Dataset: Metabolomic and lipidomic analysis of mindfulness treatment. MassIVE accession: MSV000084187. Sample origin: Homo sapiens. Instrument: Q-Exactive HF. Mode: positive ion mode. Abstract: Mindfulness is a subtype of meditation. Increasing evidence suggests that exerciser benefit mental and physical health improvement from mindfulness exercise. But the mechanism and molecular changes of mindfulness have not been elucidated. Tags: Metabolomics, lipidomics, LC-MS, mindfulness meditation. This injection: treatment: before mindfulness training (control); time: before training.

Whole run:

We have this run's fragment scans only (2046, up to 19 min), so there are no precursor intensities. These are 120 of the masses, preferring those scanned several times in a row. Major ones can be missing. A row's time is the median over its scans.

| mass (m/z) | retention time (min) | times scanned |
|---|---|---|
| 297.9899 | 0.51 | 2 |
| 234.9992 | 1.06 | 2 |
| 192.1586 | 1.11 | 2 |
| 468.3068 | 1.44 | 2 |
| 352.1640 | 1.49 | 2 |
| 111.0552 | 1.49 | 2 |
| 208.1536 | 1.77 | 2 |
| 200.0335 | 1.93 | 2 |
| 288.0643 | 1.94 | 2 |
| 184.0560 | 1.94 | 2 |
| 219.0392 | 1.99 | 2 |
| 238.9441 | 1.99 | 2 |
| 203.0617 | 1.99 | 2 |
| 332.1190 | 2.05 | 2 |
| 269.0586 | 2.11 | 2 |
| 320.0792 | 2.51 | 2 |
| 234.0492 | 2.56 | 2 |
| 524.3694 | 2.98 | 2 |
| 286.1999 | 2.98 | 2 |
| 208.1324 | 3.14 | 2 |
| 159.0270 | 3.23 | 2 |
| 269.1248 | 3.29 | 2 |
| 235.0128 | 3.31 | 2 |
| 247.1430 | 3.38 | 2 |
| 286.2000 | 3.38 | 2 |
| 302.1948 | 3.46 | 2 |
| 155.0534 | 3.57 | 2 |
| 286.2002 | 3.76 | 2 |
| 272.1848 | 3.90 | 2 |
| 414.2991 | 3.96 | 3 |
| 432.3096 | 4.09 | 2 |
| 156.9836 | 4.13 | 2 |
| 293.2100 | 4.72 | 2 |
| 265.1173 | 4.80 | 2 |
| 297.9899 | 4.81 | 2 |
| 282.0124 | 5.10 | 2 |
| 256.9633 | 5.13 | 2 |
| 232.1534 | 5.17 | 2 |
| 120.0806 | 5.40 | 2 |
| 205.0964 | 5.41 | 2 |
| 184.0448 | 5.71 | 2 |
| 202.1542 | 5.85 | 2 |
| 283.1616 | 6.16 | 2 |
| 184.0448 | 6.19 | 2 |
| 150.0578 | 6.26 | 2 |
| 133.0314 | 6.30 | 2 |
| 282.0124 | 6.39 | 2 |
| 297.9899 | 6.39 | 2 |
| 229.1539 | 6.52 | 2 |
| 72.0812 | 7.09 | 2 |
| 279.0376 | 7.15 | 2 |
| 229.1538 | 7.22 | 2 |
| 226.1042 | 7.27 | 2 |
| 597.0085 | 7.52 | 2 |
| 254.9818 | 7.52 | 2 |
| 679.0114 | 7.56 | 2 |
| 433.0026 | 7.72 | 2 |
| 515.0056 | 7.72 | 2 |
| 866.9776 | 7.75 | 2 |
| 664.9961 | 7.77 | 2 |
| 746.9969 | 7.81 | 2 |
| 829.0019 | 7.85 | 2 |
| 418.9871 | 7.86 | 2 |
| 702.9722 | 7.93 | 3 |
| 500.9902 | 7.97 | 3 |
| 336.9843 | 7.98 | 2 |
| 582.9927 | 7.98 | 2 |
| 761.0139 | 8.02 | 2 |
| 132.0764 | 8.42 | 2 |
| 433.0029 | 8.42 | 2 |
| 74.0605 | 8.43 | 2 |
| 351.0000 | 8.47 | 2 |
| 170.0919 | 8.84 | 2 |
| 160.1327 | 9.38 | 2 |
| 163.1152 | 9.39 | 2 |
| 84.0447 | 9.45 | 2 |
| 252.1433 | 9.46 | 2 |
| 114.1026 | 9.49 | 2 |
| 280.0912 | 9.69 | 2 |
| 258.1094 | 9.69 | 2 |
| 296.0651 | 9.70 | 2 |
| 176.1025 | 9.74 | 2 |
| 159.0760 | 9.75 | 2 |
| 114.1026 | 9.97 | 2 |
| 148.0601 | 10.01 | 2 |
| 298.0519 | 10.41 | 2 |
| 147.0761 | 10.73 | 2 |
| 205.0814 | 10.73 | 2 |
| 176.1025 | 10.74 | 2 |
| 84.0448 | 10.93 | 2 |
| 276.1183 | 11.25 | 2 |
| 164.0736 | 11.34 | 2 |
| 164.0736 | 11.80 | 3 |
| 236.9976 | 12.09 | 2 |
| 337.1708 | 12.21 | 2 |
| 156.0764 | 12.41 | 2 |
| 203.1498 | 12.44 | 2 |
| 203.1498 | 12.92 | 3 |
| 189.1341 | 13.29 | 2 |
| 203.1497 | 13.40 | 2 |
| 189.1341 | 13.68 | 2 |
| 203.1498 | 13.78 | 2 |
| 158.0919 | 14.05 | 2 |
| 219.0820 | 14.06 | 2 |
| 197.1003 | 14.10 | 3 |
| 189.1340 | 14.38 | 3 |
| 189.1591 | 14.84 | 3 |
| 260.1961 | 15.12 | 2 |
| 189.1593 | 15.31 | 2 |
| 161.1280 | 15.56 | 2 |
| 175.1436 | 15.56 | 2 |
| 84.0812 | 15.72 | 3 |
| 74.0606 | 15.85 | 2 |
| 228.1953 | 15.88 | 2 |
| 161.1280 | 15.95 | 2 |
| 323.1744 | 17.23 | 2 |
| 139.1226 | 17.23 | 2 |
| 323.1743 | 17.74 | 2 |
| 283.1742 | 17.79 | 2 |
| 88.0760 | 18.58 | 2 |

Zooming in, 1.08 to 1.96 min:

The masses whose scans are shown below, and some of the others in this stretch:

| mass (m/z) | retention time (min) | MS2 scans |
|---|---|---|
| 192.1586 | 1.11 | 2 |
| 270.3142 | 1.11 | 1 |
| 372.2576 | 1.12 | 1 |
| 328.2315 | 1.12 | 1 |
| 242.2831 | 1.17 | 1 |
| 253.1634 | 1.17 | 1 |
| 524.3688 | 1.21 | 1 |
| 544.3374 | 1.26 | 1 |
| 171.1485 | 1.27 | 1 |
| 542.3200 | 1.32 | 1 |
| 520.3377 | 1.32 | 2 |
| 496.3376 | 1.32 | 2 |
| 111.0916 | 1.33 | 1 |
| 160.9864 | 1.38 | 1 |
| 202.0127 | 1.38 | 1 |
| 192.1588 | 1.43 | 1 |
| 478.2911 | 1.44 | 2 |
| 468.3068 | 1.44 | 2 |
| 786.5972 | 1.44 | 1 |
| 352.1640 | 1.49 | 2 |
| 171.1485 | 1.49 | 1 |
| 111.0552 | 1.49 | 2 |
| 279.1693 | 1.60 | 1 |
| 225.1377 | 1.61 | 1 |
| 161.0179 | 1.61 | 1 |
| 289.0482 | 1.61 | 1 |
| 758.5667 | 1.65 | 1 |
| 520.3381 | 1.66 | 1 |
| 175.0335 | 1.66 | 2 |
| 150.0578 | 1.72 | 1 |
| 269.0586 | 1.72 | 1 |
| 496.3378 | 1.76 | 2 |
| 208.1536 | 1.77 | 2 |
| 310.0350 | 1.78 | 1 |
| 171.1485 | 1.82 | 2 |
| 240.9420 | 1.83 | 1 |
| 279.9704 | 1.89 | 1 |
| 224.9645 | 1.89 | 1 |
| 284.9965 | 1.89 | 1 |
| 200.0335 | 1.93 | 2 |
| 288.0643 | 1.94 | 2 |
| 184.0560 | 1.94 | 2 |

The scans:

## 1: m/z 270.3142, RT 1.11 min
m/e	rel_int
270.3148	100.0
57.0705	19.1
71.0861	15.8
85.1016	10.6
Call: Ion formula C18H40N+; adduct and structure open. (p = 1.00). Likely class: Organonitrogen compounds.
Assigned peaks:
57.0705 = C4H9+
71.0861 = C5H11+ (C13H29N lost)
85.1016 = C6H13+ (C12H27N lost)
270.3148 = C18H40N+ (precursor)

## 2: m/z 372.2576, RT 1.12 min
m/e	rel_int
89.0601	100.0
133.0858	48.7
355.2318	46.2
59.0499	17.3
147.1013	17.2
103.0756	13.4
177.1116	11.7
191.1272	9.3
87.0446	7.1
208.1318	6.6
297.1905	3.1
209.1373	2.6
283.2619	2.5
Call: Likely formula C16H34O8 ([M+NH4]+, ion C16H38NO8+). (p = 0.99). Likely class: Organooxygen compounds.
Possible structures for C16H34O8 [M+NH4]+ (probability):
COCCOCCOCCOCCOCCOCCOCCOC, p=0.08
CC(O)COC(C)COCCOCCOCCOCCOCCO (in silico), p=0.06
OCCCOCCOCCOCCOCCOCCOCCCO, p=0.04
none of these, p=0.82
Assigned peaks:
59.0499 = C3H7O+
87.0446 = C4H7O2+
89.0601 = C4H9O2+
103.0756 = C5H11O2+
133.0858 = C6H13O3+
147.1013 = C7H15O3+
177.1116 = C8H17O4+
191.1272 = C9H19O4+
355.2318 = C16H35O8+ (NH3 lost)

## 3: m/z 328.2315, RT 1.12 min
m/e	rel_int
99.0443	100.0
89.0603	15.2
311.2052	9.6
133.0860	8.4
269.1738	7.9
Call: [M+NH4]+ of C14H30O7; best candidate, uncertain: COCCOCCOCCOCCOCCOCCOC. This scan alone may not settle the call. (p = 0.51).
Possible structures for C14H30O7 [M+NH4]+ (probability):
COCCOCCOCCOCCOCCOCCOC, p=0.51
none of these, p=0.49
Assigned peaks:
89.0603 = C4H9O2+
99.0443 = C5H7O2+
133.0860 = C6H13O3+
311.2052 = C14H31O7+ (NH3 lost)

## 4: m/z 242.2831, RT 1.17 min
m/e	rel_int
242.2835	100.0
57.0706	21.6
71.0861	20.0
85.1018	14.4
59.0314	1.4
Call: Ion formula C16H36N+; adduct and structure open. (p = 1.00). Likely class: Organonitrogen compounds.
Assigned peaks:
57.0706 = C4H9+ (C12H27N lost)
71.0861 = C5H11+ (C11H25N lost)
85.1018 = C6H13+ (C10H23N lost)
242.2835 = C16H36N+ (precursor)

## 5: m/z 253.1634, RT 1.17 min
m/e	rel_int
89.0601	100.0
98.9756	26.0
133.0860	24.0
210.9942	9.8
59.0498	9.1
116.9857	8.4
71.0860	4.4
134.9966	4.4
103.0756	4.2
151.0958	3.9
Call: Likely formula C11H24O6 ([M+H]+, ion C11H25O6+). (p = 0.95). Likely class: Organooxygen compounds.
Possible structures for C11H24O6 [M+H]+ (probability):
CC(CO)OCCOCCOCCOCCO (in silico), p=0.11
none of these, p=0.89
Assigned peaks:
59.0498 = C3H7O+ (C8H18O5 lost)
71.0860 = C5H11+ (C6H14O6 lost)
89.0601 = C4H9O2+ (C7H16O4 lost)
103.0756 = C5H11O2+ (C6H14O4 lost)
133.0860 = C6H13O3+ (C5H12O3 lost)

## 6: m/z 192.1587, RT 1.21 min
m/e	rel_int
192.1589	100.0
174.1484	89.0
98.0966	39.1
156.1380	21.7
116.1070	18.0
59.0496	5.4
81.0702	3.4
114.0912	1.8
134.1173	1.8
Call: Putatively Triisopropanolamine (C9H21NO3, [M+H]+): CC(O)CN(CC(C)O)CC(C)O No standard was run, so an isomer is possible.
Assigned peaks:
59.0496 = C3H7O+ (C6H15NO2 lost)
81.0702 = C6H9+
98.0966 = C6H12N+
114.0912 = C6H12NO+
116.1070 = C6H14NO+ (C3H8O2 lost)
156.1380 = C9H18NO+ (2 H2O lost)
174.1484 = C9H20NO2+ (H2O lost)
192.1589 = C9H22NO3+ (precursor)

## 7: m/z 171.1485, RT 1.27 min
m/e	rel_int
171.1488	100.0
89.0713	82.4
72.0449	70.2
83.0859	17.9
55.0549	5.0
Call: Likely formula C9H18N2O ([M+H]+, ion C9H19N2O+). (p = 0.91).
Possible structures for C9H18N2O [M+H]+ (probability):
3-Cyclohexyl-1,1-dimethylurea, CN(C)C(=O)NC1CCCCC1, p=0.28
none of these, p=0.72
Assigned peaks:
55.0549 = C4H7+ (C5H12N2O lost)
72.0449 = C3H6NO+ (C6H13N lost)
83.0859 = C6H11+ (C3H8N2O lost)
89.0713 = C3H9N2O+ (C6H10 lost)
171.1488 = C9H19N2O+ (precursor)

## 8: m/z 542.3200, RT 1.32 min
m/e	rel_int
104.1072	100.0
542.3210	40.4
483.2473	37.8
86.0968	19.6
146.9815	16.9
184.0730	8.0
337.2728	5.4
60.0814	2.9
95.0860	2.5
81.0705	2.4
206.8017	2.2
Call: Likely formula C26H50NO7P ([M+Na]+, ion C26H50NNaO7P+). (p = 0.99). Likely class: Glycerophospholipids.
Assigned peaks:
86.0968 = C5H12N+
104.1072 = C5H14NO+
146.9815 = C2H5NaO4P+
483.2473 = C23H41NaO7P+ (C3H9N lost)
542.3210 = C26H50NNaO7P+ (precursor)

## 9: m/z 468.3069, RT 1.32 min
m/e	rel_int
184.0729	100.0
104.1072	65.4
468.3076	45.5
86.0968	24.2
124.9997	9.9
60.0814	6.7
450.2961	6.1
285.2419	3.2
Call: Level 3: LPC 14:0 | C22H46NO7P | [M+H]+. Branching and the place of the chain on the backbone are not determined.
Assigned peaks:
60.0814 = C3H10N+
86.0968 = C5H12N+
104.1072 = C5H14NO+
124.9997 = C2H6O4P+
184.0729 = C5H15NO4P+
450.2961 = C22H45NO6P+ (H2O lost)
468.3076 = C22H47NO7P+ (precursor)

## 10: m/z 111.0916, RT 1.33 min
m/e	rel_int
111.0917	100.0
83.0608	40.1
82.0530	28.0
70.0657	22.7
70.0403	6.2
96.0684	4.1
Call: Ion formula C6H11N2+; adduct and structure open. (p = 1.00).
Assigned peaks:
70.0657 = C4H8N+ (C2H3N lost)
83.0608 = C4H7N2+ (C2H4 lost)
111.0917 = C6H11N2+ (precursor)

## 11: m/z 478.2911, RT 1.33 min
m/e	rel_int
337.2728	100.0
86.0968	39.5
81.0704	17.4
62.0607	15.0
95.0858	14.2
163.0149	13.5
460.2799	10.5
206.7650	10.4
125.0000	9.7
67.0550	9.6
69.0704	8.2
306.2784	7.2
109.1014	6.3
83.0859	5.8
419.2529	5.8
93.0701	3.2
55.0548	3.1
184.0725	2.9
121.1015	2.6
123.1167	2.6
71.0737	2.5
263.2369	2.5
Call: Fragments are those of a lysophosphatidylethanolamine. Mass fits LPE 18:2, C23H44NO7P, as [M+H]+. The chain is known only by its carbons and double bonds.
Assigned peaks:
62.0607 = C2H8NO+
67.0550 = C5H7+
69.0704 = C5H9+
81.0704 = C6H9+
83.0859 = C6H11+
95.0858 = C7H11+
109.1014 = C8H13+
163.0149 = C5H8O4P+
306.2784 = C20H36NO+ (C3H9O6P lost)
337.2728 = C21H37O3+ (C2H8NO4P lost)

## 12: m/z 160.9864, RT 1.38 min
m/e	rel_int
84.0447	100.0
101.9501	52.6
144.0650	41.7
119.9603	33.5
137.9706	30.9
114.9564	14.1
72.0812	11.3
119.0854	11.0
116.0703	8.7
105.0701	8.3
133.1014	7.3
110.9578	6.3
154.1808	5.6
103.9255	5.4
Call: Formula: undetermined. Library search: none.

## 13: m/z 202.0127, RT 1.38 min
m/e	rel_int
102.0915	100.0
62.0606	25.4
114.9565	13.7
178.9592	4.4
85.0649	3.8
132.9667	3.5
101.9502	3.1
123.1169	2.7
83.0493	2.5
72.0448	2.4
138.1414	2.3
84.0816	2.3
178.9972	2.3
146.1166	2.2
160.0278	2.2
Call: Small ions: 62.0606 C2H8NO+. Formula: undetermined. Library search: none.

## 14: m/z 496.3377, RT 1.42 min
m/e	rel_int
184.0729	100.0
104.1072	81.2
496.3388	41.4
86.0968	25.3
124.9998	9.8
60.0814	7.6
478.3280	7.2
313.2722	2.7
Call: Fragments are those of a lysophosphatidylcholine. Mass fits LPC 16:0, C24H50NO7P, as [M+H]+.
Assigned peaks:
60.0814 = C3H10N+
86.0968 = C5H12N+
104.1072 = C5H14NO+
124.9998 = C2H6O4P+
184.0729 = C5H15NO4P+
478.3280 = C24H49NO6P+ (H2O lost)
496.3388 = C24H51NO7P+ (precursor)

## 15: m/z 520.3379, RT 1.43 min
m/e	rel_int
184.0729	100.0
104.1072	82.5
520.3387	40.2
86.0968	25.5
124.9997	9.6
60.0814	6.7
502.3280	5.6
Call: Lipid: LPC 18:2 (C26H50NO7P, [M+H]+). The chain is known only by its carbons and double bonds.
Assigned peaks:
60.0814 = C3H10N+
86.0968 = C5H12N+
104.1072 = C5H14NO+
124.9997 = C2H6O4P+
184.0729 = C5H15NO4P+
502.3280 = C26H49NO6P+ (H2O lost)
520.3387 = C26H51NO7P+ (precursor)

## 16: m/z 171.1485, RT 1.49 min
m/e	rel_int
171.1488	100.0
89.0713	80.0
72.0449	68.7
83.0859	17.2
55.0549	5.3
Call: Likely formula C9H18N2O ([M+H]+, ion C9H19N2O+). (p = 0.91).
Possible structures for C9H18N2O [M+H]+ (probability):
3-Cyclohexyl-1,1-dimethylurea, CN(C)C(=O)NC1CCCCC1, p=0.28
none of these, p=0.72
Assigned peaks:
55.0549 = C4H7+ (C5H12N2O lost)
72.0449 = C3H6NO+ (C6H13N lost)
83.0859 = C6H11+ (C3H8N2O lost)
89.0713 = C3H9N2O+ (C6H10 lost)
171.1488 = C9H19N2O+ (precursor)

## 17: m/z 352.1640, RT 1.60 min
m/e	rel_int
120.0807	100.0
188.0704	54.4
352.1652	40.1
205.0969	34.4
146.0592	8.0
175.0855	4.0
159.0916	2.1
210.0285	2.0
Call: C20H21N3O3, seen as [M+H]+. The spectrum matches H-phe-trp-oh, NC(Cc1ccccc1)C(=O)NC(Cc1c[nH]c2ccccc12)C(=O)O (MSI level 2).
Assigned peaks:
120.0807 = C8H10N+ phenylalanine immonium
146.0592 = C9H8NO+
159.0916 = C10H11N2+ tryptophan immonium
188.0704 = C11H10NO2+ (*C(Cc1c[nH]c2ccccc12)C(=O)O)
205.0969 = C11H13N2O2+ (*NC(Cc1c[nH]c2ccccc12)C(=O)O)
352.1652 = C20H22N3O3+ (precursor)

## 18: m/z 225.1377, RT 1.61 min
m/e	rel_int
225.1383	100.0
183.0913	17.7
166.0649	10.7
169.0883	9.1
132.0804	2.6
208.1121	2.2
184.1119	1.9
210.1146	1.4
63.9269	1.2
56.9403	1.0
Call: Likely formula C15H16N2 ([M+H]+, ion C15H17N2+). (p = 0.89).
Assigned peaks:
132.0804 = C9H10N+ (C6H7N lost)
166.0649 = C12H8N+ (C3H9N lost)
169.0883 = C12H11N+•
183.0913 = C12H11N2+ (C3H6 lost)
184.1119 = C13H14N+ (C2H3N lost)
208.1121 = C15H14N+ (NH3 lost)
225.1383 = C15H17N2+ (precursor)

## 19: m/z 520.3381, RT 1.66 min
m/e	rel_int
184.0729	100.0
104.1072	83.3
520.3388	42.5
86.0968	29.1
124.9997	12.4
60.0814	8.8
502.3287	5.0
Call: Fragments are those of a lysophosphatidylcholine. Mass fits LPC 18:2, C26H50NO7P, as [M+H]+.
Assigned peaks:
60.0814 = C3H10N+
86.0968 = C5H12N+
104.1072 = C5H14NO+
124.9997 = C2H6O4P+
184.0729 = C5H15NO4P+
502.3287 = C26H49NO6P+ (H2O lost)
520.3388 = C26H51NO7P+ (precursor)

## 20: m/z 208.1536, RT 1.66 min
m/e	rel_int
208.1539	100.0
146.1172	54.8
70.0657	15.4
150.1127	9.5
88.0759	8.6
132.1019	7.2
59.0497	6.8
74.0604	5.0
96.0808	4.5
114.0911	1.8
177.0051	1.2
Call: Ion formula C9H22NO4+; adduct and structure open. (p = 1.00).
Assigned peaks:
59.0497 = C3H7O+ (C6H15NO3 lost)
70.0657 = C4H8N+
74.0604 = C3H8NO+ (C6H14O3 lost)
88.0759 = C4H10NO+ (C5H12O3 lost)
96.0808 = C6H10N+
132.1019 = C6H14NO2+ (C3H8O2 lost)
146.1172 = C7H16NO2+ (C2H6O2 lost)
150.1127 = C6H16NO3+ (C3H6O lost)
208.1539 = C9H22NO4+ (precursor)

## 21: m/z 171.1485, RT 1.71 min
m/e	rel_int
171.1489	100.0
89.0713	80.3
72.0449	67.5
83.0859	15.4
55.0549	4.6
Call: Likely formula C9H18N2O ([M+H]+, ion C9H19N2O+). (p = 0.91).
Possible structures for C9H18N2O [M+H]+ (probability):
3-Cyclohexyl-1,1-dimethylurea, CN(C)C(=O)NC1CCCCC1, p=0.28
none of these, p=0.72
Assigned peaks:
55.0549 = C4H7+ (C5H12N2O lost)
72.0449 = C3H6NO+ (C6H13N lost)
83.0859 = C6H11+ (C3H8N2O lost)
89.0713 = C3H9N2O+ (C6H10 lost)
171.1489 = C9H19N2O+ (precursor)

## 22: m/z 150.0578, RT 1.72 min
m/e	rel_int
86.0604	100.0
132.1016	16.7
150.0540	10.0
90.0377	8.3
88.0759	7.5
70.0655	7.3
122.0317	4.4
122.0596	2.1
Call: Likely formula C5H11NO2S ([M+H]+, ion C5H12NO2S+). (p = 0.96).
Assigned peaks:
70.0655 = C4H8N+ (CH4O2S lost)
86.0604 = C4H8NO+ (CH4OS lost)
88.0759 = C4H10NO+ (CH2OS lost)
90.0377 = C3H8NS+ (C2H4O2 lost)

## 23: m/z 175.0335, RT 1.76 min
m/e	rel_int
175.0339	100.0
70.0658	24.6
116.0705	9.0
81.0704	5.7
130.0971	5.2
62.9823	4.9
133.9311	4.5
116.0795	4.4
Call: Formula: undetermined. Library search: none.

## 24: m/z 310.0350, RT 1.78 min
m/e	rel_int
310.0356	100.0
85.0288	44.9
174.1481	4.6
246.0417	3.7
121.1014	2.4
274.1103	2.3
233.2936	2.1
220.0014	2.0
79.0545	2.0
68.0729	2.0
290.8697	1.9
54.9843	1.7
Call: Small ions: 85.0288 C4H5O2+. Ranked ion formulas (unconfirmed): C10H14Cl2N3O4+, score 0.17. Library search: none.

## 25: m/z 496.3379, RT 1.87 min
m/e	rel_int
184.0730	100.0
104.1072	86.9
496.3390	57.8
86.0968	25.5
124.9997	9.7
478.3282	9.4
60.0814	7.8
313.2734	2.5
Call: Lipid: LPC 16:0 (C24H50NO7P, [M+H]+). Branching and the place of the chain on the backbone are not determined.
Assigned peaks:
60.0814 = C3H10N+
86.0968 = C5H12N+
104.1072 = C5H14NO+
124.9997 = C2H6O4P+
184.0730 = C5H15NO4P+
478.3282 = C24H49NO6P+ (H2O lost)
496.3390 = C24H51NO7P+ (precursor)

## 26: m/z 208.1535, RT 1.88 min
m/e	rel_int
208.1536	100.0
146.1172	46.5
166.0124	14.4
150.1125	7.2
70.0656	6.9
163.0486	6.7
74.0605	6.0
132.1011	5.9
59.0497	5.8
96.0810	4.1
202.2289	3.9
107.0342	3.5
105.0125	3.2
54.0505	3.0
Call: Ion formula C9H22NO4+; adduct and structure open. (p = 1.00).
Possible structures for C9H22NO4 [M]+ (probability):
tris(2-hydroxyethyl)-(2-hydroxypropyl)azanium, CC(O)C[N+](CCO)(CCO)CCO, p=0.19
none of these, p=0.81
Assigned peaks:
59.0497 = C3H7O+ (C6H15NO3 lost)
70.0656 = C4H8N+
74.0605 = C3H8NO+ (C6H14O3 lost)
96.0810 = C6H10N+
107.0342 = C3H7O4+ (C6H15N lost)
132.1011 = C6H14NO2+ (C3H8O2 lost)
146.1172 = C7H16NO2+ (C2H6O2 lost)
150.1125 = C6H16NO3+ (C3H6O lost)
208.1536 = C9H22NO4+ (precursor)

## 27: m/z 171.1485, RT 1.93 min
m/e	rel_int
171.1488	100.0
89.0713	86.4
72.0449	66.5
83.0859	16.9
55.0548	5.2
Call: Likely formula C9H18N2O ([M+H]+, ion C9H19N2O+). (p = 0.91).
Possible structures for C9H18N2O [M+H]+ (probability):
3-Cyclohexyl-1,1-dimethylurea, CN(C)C(=O)NC1CCCCC1, p=0.28
none of these, p=0.72
Assigned peaks:
55.0548 = C4H7+ (C5H12N2O lost)
72.0449 = C3H6NO+ (C6H13N lost)
83.0859 = C6H11+ (C3H8N2O lost)
89.0713 = C3H9N2O+ (C6H10 lost)
171.1488 = C9H19N2O+ (precursor)

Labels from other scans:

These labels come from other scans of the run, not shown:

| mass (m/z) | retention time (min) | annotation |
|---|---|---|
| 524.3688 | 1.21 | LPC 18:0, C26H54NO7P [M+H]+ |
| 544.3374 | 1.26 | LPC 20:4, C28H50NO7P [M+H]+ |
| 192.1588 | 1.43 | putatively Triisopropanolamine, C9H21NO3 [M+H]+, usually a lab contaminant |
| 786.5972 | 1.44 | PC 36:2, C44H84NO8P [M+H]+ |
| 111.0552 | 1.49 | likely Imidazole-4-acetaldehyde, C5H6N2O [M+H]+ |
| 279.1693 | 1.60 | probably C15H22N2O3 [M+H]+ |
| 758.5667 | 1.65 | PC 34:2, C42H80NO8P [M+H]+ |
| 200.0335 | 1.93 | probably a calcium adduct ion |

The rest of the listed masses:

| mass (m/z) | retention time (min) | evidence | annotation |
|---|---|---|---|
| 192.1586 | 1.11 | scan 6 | putatively Triisopropanolamine, C9H21NO3 [M+H]+, usually a lab contaminant |
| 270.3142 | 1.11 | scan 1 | C18H40N+ |
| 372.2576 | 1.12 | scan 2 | probably C16H34O8 [M+NH4]+ |
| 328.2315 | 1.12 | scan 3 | tentatively COCCOCCOCCOCCOCCOCCOC, C14H30O7 [M+NH4]+, usually a lab contaminant |
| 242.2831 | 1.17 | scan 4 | C16H36N+ |
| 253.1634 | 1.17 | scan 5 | probably C11H24O6 [M+H]+ |
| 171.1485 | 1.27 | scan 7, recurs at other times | probably C9H18N2O [M+H]+ (perhaps background, or a peak's tail) |
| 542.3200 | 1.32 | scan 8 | probably C26H50NO7P [M+Na]+ |
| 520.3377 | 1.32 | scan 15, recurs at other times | LPC 18:2, C26H50NO7P [M+H]+ (perhaps background, or a peak's tail) |
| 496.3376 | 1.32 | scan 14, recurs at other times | LPC 16:0, C24H50NO7P [M+H]+ (perhaps background, or a peak's tail) |
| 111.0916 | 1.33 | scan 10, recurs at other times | C6H11N2+ (perhaps background, or a peak's tail) |
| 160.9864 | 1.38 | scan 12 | unassigned |
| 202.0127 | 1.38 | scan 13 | unassigned |
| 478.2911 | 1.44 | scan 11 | LPE 18:2, C23H44NO7P [M+H]+ |
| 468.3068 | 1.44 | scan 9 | LPC 14:0, C22H46NO7P [M+H]+ |
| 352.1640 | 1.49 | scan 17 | putatively H-phe-trp-oh, C20H21N3O3 [M+H]+ |
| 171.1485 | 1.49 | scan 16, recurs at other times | probably C9H18N2O [M+H]+ (perhaps background, or a peak's tail) |
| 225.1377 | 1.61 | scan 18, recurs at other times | probably C15H16N2 [M+H]+ (perhaps background, or a peak's tail) |
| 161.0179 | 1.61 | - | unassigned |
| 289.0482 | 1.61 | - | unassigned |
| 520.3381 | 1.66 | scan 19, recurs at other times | LPC 18:2, C26H50NO7P [M+H]+ (perhaps background, or a peak's tail) |
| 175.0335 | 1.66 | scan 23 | unassigned |
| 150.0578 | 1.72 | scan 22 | probably C5H11NO2S [M+H]+ |
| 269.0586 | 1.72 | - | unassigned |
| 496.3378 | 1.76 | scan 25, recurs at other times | LPC 16:0, C24H50NO7P [M+H]+ (perhaps background, or a peak's tail) |
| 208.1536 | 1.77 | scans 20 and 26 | C9H22NO4+ |
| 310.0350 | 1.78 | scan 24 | unassigned |
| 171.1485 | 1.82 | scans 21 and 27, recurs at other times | probably C9H18N2O [M+H]+ (perhaps background, or a peak's tail) |
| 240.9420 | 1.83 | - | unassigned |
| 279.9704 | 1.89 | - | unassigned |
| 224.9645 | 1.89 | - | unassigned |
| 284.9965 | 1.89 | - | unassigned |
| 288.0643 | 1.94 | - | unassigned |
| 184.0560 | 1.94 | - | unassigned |